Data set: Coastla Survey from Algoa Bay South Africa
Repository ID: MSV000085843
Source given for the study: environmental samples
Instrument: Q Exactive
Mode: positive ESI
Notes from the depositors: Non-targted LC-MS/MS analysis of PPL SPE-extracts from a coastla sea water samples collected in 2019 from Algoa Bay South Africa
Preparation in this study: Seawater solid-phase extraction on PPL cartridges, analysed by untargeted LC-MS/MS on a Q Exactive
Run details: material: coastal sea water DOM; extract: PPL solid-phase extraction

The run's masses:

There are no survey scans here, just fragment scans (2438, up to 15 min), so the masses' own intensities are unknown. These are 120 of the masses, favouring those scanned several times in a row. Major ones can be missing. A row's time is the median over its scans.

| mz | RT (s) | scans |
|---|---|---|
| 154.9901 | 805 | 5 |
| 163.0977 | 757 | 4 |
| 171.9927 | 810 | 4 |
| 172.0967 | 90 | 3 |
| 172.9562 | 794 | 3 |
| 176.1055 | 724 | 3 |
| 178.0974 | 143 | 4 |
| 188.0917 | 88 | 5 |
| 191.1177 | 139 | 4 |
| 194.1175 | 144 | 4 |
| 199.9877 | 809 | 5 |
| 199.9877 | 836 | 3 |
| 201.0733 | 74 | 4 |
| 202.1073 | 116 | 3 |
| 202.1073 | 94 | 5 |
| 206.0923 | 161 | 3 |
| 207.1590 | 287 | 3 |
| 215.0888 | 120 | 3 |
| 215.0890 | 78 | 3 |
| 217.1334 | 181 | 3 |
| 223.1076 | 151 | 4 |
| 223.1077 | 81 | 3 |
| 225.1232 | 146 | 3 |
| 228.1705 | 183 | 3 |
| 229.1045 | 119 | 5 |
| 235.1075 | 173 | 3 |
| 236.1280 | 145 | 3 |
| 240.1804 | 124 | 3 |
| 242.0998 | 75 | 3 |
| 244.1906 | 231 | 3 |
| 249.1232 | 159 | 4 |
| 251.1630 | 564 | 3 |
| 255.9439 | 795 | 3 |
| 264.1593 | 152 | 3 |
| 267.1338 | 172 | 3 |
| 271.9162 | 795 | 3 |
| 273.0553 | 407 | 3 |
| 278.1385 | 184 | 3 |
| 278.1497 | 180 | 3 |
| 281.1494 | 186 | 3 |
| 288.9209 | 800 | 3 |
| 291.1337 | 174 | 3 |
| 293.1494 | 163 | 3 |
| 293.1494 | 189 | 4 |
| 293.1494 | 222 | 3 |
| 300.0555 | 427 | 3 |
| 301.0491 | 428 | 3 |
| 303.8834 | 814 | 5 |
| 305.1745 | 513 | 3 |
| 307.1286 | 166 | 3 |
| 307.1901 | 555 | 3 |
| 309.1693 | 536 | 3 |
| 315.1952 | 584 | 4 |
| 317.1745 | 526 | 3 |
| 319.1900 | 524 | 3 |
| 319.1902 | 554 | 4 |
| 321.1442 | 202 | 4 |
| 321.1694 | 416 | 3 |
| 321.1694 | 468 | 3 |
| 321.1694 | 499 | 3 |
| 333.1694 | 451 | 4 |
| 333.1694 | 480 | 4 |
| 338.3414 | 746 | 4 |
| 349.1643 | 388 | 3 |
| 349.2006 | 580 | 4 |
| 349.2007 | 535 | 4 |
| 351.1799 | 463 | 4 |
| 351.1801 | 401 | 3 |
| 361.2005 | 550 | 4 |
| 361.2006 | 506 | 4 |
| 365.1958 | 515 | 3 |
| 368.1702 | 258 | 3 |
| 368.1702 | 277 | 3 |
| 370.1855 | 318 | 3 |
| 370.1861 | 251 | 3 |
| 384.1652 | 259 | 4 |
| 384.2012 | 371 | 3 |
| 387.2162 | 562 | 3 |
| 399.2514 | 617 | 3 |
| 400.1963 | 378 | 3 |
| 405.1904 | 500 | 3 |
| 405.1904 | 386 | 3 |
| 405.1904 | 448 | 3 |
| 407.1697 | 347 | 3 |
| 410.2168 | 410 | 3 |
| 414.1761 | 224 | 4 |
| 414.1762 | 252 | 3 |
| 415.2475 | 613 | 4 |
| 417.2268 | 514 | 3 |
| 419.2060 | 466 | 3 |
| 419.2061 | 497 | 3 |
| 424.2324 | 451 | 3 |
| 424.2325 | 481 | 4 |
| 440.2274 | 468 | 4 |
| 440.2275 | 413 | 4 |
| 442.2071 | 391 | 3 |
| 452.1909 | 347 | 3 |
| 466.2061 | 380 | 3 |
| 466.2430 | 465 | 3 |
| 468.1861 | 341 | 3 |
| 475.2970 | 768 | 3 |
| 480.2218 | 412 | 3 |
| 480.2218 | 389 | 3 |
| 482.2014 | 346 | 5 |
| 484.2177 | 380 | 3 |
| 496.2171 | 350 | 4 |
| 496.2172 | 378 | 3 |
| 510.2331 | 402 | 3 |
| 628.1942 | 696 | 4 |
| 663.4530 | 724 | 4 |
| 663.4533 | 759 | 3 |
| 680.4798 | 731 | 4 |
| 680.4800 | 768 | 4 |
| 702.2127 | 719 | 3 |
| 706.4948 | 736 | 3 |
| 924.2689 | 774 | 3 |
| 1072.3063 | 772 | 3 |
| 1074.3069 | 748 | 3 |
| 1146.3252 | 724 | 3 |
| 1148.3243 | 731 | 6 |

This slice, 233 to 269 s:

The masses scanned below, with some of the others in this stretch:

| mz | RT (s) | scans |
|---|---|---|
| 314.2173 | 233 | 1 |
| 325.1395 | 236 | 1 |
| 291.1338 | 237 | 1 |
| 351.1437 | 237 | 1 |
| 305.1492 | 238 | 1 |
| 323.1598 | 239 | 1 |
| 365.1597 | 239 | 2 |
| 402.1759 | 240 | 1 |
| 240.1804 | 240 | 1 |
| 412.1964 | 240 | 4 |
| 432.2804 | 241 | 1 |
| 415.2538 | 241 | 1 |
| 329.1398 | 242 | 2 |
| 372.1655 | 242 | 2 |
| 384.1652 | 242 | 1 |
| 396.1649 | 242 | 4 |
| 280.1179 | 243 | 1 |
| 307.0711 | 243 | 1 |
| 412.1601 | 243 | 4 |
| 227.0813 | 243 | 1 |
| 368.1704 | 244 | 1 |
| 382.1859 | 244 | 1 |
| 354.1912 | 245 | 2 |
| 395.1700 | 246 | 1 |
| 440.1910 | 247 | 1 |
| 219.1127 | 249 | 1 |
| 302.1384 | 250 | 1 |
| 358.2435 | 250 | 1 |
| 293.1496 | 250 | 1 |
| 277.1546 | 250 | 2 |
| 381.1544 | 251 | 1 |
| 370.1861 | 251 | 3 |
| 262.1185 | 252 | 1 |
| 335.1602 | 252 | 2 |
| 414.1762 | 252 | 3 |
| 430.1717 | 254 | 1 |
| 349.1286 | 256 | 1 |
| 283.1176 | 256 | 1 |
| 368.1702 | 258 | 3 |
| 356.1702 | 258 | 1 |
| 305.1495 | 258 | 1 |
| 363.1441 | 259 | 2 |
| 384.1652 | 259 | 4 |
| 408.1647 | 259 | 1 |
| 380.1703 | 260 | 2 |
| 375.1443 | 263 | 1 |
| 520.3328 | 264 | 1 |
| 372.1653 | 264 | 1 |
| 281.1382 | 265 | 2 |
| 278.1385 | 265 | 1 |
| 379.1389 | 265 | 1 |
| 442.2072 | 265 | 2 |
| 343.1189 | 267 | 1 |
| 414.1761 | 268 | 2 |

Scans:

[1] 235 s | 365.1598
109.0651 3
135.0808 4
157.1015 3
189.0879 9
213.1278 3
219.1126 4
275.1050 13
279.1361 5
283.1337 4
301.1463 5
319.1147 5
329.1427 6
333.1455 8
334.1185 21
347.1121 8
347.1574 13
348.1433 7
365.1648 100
Precursor loses CH5N to 334.1185. Low-mass fragments fit 157.1015 C12H13+, 109.0651 C7H9O+. No confident formula. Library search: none.

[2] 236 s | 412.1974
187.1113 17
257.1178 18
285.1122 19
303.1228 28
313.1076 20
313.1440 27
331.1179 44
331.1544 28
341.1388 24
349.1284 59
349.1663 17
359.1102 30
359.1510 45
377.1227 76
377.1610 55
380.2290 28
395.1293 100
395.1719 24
C20H30NO8+; most likely C20H26O8 as [M+NH4]+. No structure assigned. (p = 0.94).
Peaks: 349.1284 C18H21O7+; 341.1388 C20H21O5+; 331.1544 C19H23O5+; 331.1179 C18H19O6+; 313.1440 C19H21O4+; 313.1076 C18H17O5+; 303.1228 C17H19O5+; 285.1122 C17H17O4+; 187.1113 C13H15O+

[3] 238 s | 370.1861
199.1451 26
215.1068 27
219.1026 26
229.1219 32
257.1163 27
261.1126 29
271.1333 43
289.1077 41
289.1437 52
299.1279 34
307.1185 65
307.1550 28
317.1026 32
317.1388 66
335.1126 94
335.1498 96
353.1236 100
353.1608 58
The ion is C18H28NO7+. (p = 1.00).
Peaks: 335.1498 C18H23O6+ loss of H2O + NH3; 317.1388 C18H21O5+ loss of 2 H2O + NH3; 307.1550 C17H23O5+ loss of CH5NO2; 307.1185 C16H19O6+; 299.1279 C18H19O4+; 289.1437 C17H21O4+; 289.1077 C16H17O5+; 271.1333 C17H19O3+; 261.1126 C15H17O4+; 229.1219 C15H17O2+; 219.1026 C13H15O3+

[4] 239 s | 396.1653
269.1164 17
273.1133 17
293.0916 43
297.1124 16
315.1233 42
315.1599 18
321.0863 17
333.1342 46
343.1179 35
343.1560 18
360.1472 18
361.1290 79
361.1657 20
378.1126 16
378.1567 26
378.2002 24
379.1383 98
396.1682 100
Precursor loses NH3 to 379.1383, H2O + NH3 to 361.1290. Formula candidates: C19H26NO8+ 0.92. Under C19H26NO8+: peaks explained: 379.1383 C19H23O8+, 361.1290 C19H21O7+, 343.1179 C19H19O6+, 333.1342 C18H21O6+, 315.1233 C18H19O5+, 297.1124 C18H17O4+, 269.1164 C17H17O3+. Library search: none.

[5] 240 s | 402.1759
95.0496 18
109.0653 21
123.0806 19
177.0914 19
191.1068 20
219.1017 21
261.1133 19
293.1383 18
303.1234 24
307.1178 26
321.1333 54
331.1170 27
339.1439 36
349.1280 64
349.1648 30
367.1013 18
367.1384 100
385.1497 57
C18H28NO9+; most likely C18H24O9 as [M+NH4]+. No structure assigned. (p = 0.89).
Peaks: 385.1497 C18H25O9+ loss of NH3; 367.1384 C18H23O8+ loss of H2O + NH3; 349.1280 C18H21O7+ loss of 2 H2O + NH3; 339.1439 C17H23O7+ loss of CH5NO2; 331.1170 C18H19O6+; 321.1333 C17H21O6+; 307.1178 C16H19O6+; 303.1234 C17H19O5+; 293.1383 C16H21O5+; 219.1017 C13H15O3+; 191.1068 C12H15O2+; 177.0914 C11H13O2+; 109.0653 C7H9O+; 95.0496 C6H7O+

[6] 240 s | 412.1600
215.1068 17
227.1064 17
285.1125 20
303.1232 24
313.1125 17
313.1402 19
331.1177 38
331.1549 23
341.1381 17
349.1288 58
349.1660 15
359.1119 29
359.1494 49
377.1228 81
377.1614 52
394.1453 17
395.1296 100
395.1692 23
Precursor loses H2O + NH3 to 377.1228. No confident formula. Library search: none.

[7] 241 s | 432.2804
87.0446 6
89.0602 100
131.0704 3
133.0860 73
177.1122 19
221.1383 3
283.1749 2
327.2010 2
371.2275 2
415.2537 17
[M+NH4]+ of C18H38O10, probably Nonaethylene glycol, OCCOCCOCCOCCOCCOCCOCCOCCOCCO. (p = 0.88).
Peaks: 415.2537 C18H39O10+ loss of NH3; 177.1122 C8H17O4+ from *CCOCCOCCOCCO; 89.0602 C4H9O2+ from *CCOCCO; 87.0446 C4H7O2+
Ranked candidates for C18H38O10 [M+NH4]+: Nonaethylene glycol, OCCOCCOCCOCCOCCOCCOCCOCCOCCO, p=88%; not listed, p=12%

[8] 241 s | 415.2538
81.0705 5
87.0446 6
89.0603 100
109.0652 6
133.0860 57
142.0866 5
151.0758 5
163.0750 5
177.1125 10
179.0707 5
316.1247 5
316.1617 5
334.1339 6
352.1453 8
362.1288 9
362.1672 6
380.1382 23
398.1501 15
Elutes with scan 7, and the two masses fit one molecule, C18H38O10, as [M+NH4]+ there and [M+H]+ here. [M+H]+ of C18H38O10, probably Nonaethylene glycol, OCCOCCOCCOCCOCCOCCOCCOCCOCCO. (p = 0.83).
Peaks: 179.0707 C10H11O3+; 177.1125 C8H17O4+ from *CCOCCOCCOCCO; 163.0750 C10H11O2+; 151.0758 C9H11O2+; 109.0652 C7H9O+; 89.0603 C4H9O2+ from *CCOCCO; 87.0446 C4H7O2+; 81.0705 C6H9+
Ranked candidates for C18H38O10 [M+H]+: Nonaethylene glycol, OCCOCCOCCOCCOCCOCCOCCOCCOCCO, p=83%; not listed, p=17%

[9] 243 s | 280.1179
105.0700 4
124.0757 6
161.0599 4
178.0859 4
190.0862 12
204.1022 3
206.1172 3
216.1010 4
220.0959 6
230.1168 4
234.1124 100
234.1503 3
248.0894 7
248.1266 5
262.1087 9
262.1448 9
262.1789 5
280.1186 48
C14H18NO5+; most likely C14H17NO5 as [M+H]+. No structure assigned. (p = 0.71).
Peaks: 280.1186 C14H18NO5+ (precursor); 234.1124 C13H16NO3+ loss of CH2O2; 190.0862 C11H12NO2+ loss of C3H6O3; 124.0757 C7H10NO+; 105.0700 C8H9+

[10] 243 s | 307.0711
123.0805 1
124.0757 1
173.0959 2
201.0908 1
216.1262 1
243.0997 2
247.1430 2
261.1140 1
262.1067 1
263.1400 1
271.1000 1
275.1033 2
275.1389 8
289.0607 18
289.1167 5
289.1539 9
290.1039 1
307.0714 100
Best ion formula, uncertain: C17H11N2O4+. This ion alone may not settle the call.

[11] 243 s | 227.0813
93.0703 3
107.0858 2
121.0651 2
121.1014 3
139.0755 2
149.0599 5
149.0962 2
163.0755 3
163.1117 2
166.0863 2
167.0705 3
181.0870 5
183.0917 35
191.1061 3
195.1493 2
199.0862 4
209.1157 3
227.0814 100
Precursor loses CO to 199.0862, CO2 to 183.0917. Formula candidates: C13H11N2O2+ 0.64. Top candidate: [M+H]+ of C13H10N2O2. Under C13H11N2O2+: assigned product ions: 199.0862 C12H11N2O+, 183.0917 C12H11N2+, 149.0599 C9H9O2+. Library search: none.

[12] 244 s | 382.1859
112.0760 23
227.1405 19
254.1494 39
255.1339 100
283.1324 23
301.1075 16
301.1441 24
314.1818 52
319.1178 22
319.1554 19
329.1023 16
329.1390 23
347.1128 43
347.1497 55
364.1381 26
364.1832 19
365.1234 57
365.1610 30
Precursor loses NH3 to 365.1610, H2O + NH3 to 347.1497. Low-mass fragments fit 112.0760 C6H10NO+. No confident formula. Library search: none.

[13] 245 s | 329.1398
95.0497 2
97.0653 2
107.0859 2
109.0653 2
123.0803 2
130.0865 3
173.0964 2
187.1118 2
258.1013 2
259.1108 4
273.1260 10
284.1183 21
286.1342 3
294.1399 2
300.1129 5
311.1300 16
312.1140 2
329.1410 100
The ion is C20H17N4O+. (p = 1.00).
Peaks: 329.1410 C20H17N4O+ (precursor); 312.1140 C20H14N3O+ loss of NH3; 311.1300 C20H15N4+ loss of H2O; 300.1129 C19H14N3O+ loss of CH3N; 286.1342 C19H16N3+ loss of HNCO; 284.1183 C19H14N3+ loss of CH3NO; 273.1260 C18H15N3+•; 259.1108 C17H13N3+•; 109.0653 C7H9O+; 107.0859 C8H11+; 97.0653 C6H9O+; 95.0497 C6H7O+

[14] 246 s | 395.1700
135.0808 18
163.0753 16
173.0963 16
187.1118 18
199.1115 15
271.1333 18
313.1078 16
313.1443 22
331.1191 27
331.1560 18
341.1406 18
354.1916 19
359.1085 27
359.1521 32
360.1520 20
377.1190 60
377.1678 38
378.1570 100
No confident formula. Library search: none.

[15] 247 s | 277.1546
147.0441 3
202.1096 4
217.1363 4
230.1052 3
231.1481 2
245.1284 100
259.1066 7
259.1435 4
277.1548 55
Best ion formula, uncertain: C15H21N2O3+. (p = 0.74).
Peaks: 277.1548 C15H21N2O3+ (precursor); 259.1435 C15H19N2O2+ loss of H2O; 245.1284 C14H17N2O2+ loss of CH4O
Ranked candidates for C15H20N2O3 [M+H]+: COC12ONC(c3ccccc3O)C1N1CCC2CC1, p=18%; not listed, p=82%

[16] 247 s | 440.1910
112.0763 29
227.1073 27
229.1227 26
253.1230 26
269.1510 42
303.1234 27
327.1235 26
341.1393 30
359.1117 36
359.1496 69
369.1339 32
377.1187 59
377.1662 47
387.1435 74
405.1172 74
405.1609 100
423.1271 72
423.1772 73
No confident formula. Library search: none.

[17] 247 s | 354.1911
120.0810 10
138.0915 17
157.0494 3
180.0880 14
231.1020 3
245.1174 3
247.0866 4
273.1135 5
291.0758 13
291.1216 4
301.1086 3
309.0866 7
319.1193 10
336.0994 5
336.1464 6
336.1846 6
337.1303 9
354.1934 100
Best ion formula, uncertain: C18H28NO6+.

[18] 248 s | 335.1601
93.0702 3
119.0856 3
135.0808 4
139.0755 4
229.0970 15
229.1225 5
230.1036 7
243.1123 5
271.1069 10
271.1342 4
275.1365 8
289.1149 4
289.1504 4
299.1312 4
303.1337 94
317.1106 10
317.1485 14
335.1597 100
Best ion formula, uncertain: C17H23N2O5+. (p = 0.52).
Peaks: 335.1597 C17H23N2O5+ (precursor); 303.1337 C16H19N2O4+ loss of CH4O; 243.1123 C14H15N2O2+ loss of C3H8O3; 229.1225 C15H17O2+; 229.0970 C13H13N2O2+; 139.0755 C8H11O2+

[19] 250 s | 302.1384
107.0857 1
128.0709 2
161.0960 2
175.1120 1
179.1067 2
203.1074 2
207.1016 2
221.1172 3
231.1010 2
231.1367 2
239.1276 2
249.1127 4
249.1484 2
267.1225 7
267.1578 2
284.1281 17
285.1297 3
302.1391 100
C17H20NO4+; most likely C17H19NO4 as [M+H]+. No structure assigned. (p = 0.78).
Peaks: 302.1391 C17H20NO4+ (precursor); 284.1281 C17H18NO3+ loss of H2O; 249.1127 C14H17O4+ loss of C3H3N; 231.1010 C14H15O3+ loss of C3H5NO; 221.1172 C13H17O3+ loss of C4H3NO; 207.1016 C12H15O3+ loss of C5H5NO; 203.1074 C13H15O2+ loss of C4H5NO2; 179.1067 C11H15O2+; 175.1120 C12H15O+; 128.0709 C6H10NO2+; 107.0857 C8H11+

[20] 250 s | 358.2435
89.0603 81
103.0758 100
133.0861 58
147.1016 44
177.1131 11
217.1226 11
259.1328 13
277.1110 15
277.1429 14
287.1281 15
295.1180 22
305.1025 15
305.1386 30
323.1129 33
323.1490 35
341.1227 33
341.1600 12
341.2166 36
[M+NH4]+ of C15H32O8; a weak lead is COCCOCCOCCOCCOCCOCCOCCO or something close to it. (p = 0.51).
Peaks: 341.2166 C15H33O8+ loss of NH3; 177.1131 C8H17O4+; 147.1016 C7H15O3+; 103.0758 C5H11O2+; 89.0603 C4H9O2+
Ranked candidates for C15H32O8 [M+NH4]+: COCCOCCOCCOCCOCCOCCOCCO, p=40%; not listed, p=60%

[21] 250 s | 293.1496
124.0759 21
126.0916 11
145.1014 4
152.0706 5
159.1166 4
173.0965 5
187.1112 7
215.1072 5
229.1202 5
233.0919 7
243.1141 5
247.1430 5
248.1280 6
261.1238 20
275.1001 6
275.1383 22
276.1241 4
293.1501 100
C15H21N2O4+; most likely C15H20N2O4 as [M+H]+. No structure assigned. (p = 0.83).
Peaks: 293.1501 C15H21N2O4+ (precursor); 276.1241 C15H18NO4+ loss of NH3; 275.1383 C15H19N2O3+ loss of H2O; 261.1238 C14H17N2O3+ loss of CH4O; 248.1280 C14H18NO3+ loss of CH3NO; 233.0919 C12H13N2O3+ loss of C3H8O; 215.1072 C14H15O2+ loss of CH6N2O2; 187.1112 C13H15O+; 152.0706 C8H10NO2+; 126.0916 C7H12NO+; 124.0759 C7H10NO+
Ranked candidates for C15H20N2O4 [M+H]+: Epiderstatin, CC1CC(C)C(O)=NC1=CC(=O)CC1CC(=O)N=C(O)C1, p=42%; Bripiodionen, CC(C)C1OC(=C2C(=O)C(CC(N)=O)N=C2O)C=CC1C, p=13%; CC1CC(C)C(O)=C(C(=N)CC2CC(=O)NC(=O)C2)C1=O, p=4%; CC1(C)CC(=O)C(C(=N)CC2CC(=O)NC(=O)C2)=C(O)C1, p=4%; not listed, p=37%

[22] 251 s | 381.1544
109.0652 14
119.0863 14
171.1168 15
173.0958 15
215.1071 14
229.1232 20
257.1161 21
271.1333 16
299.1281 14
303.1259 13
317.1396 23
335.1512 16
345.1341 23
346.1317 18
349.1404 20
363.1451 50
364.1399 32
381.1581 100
Precursor loses H2O to 363.1451, 2 H2O to 345.1341, CH2O2 + H2O to 317.1396. Low-mass fragments fit 171.1168 C13H15+, 109.0652 C7H9O+. No confident formula. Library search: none.

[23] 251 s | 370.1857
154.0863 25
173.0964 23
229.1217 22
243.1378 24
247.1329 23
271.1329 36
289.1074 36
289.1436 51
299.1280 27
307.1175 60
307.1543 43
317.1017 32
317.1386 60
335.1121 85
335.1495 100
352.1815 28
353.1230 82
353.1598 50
Precursor loses NH3 to 353.1598, H2O + NH3 to 335.1495. Low-mass fragments fit 154.0863 C8H12NO2+. No confident formula. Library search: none.

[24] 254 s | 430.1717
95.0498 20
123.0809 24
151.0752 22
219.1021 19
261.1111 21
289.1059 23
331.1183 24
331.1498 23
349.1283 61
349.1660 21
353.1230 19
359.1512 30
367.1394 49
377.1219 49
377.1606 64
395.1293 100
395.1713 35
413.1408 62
C19H28NO10+; most likely C19H24O10 as [M+NH4]+. No structure assigned. (p = 0.93).
Peaks: 367.1394 C18H23O8+ loss of CH5NO2; 353.1230 C17H21O8+ loss of C2H7NO2; 349.1283 C18H21O7+; 331.1183 C18H19O6+; 219.1021 C13H15O3+; 151.0752 C9H11O2+; 95.0498 C6H7O+

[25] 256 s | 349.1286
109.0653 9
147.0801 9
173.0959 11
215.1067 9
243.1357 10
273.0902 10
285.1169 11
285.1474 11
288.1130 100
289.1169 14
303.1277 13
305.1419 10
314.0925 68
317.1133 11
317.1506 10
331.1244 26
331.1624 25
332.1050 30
Precursor loses H2O + NH3 to 314.0925. Low-mass fragments fit 147.0801 C10H11O+, 109.0653 C7H9O+. Formula candidates: C19H17N4O3+ 0.37. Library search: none.

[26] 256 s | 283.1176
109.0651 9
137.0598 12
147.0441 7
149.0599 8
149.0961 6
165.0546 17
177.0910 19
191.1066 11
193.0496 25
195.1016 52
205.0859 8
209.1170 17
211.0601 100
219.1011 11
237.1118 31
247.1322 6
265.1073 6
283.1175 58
The ion is C14H19O6+. (p = 0.99).
Peaks: 283.1175 C14H19O6+ (precursor); 265.1073 C14H17O5+ loss of H2O; 237.1118 C13H17O4+ loss of CH2O2; 219.1011 C13H15O3+ loss of CH2O2 + H2O; 211.0601 C10H11O5+ loss of C4H8O; 209.1170 C12H17O3+ loss of C2H2O3; 205.0859 C12H13O3+ loss of C2H6O3; 195.1016 C11H15O3+ loss of C3H4O3; 193.0496 C10H9O4+ loss of C4H10O2; 191.1066 C12H15O2+ loss of C2H4O4; 177.0910 C11H13O2+; 165.0546 C9H9O3+; 149.0599 C9H9O2+; 147.0441 C9H7O2+; 137.0598 C8H9O2+; 109.0651 C7H9O+
Ranked candidates for C14H18O6 [M+H]+: CC1CCC2C(=O)C(=O)OC3OC4(C)CCC1C32OO4, p=10%; not listed, p=90%

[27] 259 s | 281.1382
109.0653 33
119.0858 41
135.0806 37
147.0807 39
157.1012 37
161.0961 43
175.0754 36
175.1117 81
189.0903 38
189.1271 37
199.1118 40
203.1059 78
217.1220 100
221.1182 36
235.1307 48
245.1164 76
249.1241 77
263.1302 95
Precursor loses 2 H2O to 245.1164, C2H4O2 to 221.1182, CH2O2 + H2O to 217.1220, C6H10O5 to 119.0858. Low-mass fragments fit 157.1012 C12H13+, 119.0858 C9H11+, 109.0653 C7H9O+. No confident formula. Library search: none.

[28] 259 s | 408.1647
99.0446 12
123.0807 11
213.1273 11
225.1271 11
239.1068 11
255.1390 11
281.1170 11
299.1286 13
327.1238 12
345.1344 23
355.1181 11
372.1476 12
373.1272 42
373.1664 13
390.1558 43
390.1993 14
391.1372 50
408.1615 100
Precursor loses H2O to 390.1558, H2O + NH3 to 373.1272. No confident formula. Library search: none.

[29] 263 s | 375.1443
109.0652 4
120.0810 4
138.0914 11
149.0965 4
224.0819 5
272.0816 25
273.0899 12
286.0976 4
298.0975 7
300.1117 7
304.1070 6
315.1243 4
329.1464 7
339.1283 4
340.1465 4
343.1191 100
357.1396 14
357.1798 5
Precursor loses CH4O to 343.1191. Low-mass fragments fit 138.0914 C8H12NO+. No confident formula. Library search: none.

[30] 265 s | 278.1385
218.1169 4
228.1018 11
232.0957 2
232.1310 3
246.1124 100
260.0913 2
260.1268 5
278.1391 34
C15H20NO4+; most likely C15H19NO4 as [M+H]+. No structure assigned. (p = 0.88).
Peaks: 278.1391 C15H20NO4+ (precursor); 246.1124 C14H16NO3+ loss of CH4O; 228.1018 C14H14NO2+; 218.1169 C13H16NO2+ loss of C2H4O2

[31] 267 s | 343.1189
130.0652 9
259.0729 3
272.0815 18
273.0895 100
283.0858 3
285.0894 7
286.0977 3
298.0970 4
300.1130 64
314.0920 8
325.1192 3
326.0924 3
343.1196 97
C20H15N4O2+; most likely C20H14N4O2 as [M+H]+. No structure assigned. (p = 0.93).
Peaks: 343.1196 C20H15N4O2+ (precursor); 314.0920 C19H12N3O2+ loss of CH3N; 300.1130 C19H14N3O+ loss of HNCO; 298.0970 C19H12N3O+ loss of CH3NO; 273.0895 C17H11N3O+•; 272.0815 C17H10N3O+ loss of C3H5NO; 130.0652 C9H8N+

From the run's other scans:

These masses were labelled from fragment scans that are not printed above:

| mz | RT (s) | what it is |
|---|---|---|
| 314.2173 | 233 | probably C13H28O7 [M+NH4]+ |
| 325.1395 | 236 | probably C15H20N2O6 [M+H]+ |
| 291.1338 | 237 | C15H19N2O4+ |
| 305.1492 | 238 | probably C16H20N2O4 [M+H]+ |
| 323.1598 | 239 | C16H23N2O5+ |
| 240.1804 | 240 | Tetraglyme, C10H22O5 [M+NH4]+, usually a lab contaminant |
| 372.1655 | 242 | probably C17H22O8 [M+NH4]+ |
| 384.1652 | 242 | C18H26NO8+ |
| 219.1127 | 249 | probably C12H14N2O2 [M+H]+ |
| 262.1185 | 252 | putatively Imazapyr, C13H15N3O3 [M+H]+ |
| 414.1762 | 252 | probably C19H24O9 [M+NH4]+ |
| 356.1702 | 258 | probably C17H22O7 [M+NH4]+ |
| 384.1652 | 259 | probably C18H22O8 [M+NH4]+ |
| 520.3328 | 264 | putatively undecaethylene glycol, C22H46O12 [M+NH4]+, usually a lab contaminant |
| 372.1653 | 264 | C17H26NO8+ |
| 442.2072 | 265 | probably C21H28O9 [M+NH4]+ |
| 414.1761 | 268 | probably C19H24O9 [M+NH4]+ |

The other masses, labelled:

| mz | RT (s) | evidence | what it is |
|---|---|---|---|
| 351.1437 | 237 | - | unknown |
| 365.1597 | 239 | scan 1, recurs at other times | unknown (perhaps background, or a peak's tail) |
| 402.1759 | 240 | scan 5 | probably C18H24O9 [M+NH4]+ |
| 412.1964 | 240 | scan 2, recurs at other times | probably C20H26O8 [M+NH4]+ (perhaps background, or a peak's tail) |
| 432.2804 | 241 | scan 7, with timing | probably [M+NH4]+ of the molecule that gives 415.2538 (likely Nonaethylene glycol), usually a lab contaminant |
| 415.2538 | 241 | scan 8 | likely Nonaethylene glycol, C18H38O10 [M+H]+, usually a lab contaminant |
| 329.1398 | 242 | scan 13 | C20H17N4O+ |
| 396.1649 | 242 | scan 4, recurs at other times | unknown (perhaps background, or a peak's tail) |
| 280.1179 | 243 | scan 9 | probably C14H17NO5 [M+H]+ |
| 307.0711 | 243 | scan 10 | tentatively C17H11N2O4+ |
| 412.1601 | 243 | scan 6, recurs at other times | unknown (perhaps background, or a peak's tail) |
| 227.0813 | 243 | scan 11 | unknown |
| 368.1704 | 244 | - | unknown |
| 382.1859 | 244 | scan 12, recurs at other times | unknown (perhaps background, or a peak's tail) |
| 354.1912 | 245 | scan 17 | tentatively C18H28NO6+ |
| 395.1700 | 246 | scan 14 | unknown |
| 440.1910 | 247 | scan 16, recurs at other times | unknown (perhaps background, or a peak's tail) |
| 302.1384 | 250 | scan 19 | probably C17H19NO4 [M+H]+ |
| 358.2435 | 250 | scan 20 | tentatively COCCOCCOCCOCCOCCOCCOCCO or an isomer, C15H32O8 [M+NH4]+, usually a lab contaminant |
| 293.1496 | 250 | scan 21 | probably C15H20N2O4 [M+H]+ |
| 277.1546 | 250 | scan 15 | tentatively C15H21N2O3+ |
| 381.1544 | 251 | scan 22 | unknown |
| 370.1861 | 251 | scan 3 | C18H28NO7+ |
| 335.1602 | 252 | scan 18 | tentatively C17H23N2O5+ |
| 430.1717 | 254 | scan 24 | probably C19H24O10 [M+NH4]+ |
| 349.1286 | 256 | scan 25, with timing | probably [M+H-H2O]+ of the molecule that gives 384.1652 (C18H22O8) |
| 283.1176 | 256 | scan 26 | C14H19O6+ |
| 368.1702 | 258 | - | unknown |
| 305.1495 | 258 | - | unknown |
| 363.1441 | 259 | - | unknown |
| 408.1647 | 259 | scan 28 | unknown |
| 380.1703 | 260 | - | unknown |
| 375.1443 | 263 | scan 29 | unknown |
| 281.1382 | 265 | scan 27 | unknown |
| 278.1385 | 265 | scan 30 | probably C15H19NO4 [M+H]+ |
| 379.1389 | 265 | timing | probably [M+H-H2O]+ of the molecule that gives 414.1761 (C19H24O9) |
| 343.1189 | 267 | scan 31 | probably C20H14N4O2 [M+H]+ |

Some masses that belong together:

- At 241 s, 2 masses probably come from one molecule, likely Nonaethylene glycol (C18H38O10), usually a lab contaminant: 415.2538 [M+H]+ and 432.2804 [M+NH4]+.
- At 259 s, 2 masses probably come from one molecule, C18H22O8: 384.1652 [M+NH4]+ and 349.1286 [M+H-H2O]+.
- At 268 s, 2 masses probably come from one molecule, C19H24O9: 414.1761 [M+NH4]+ and 379.1389 [M+H-H2O]+.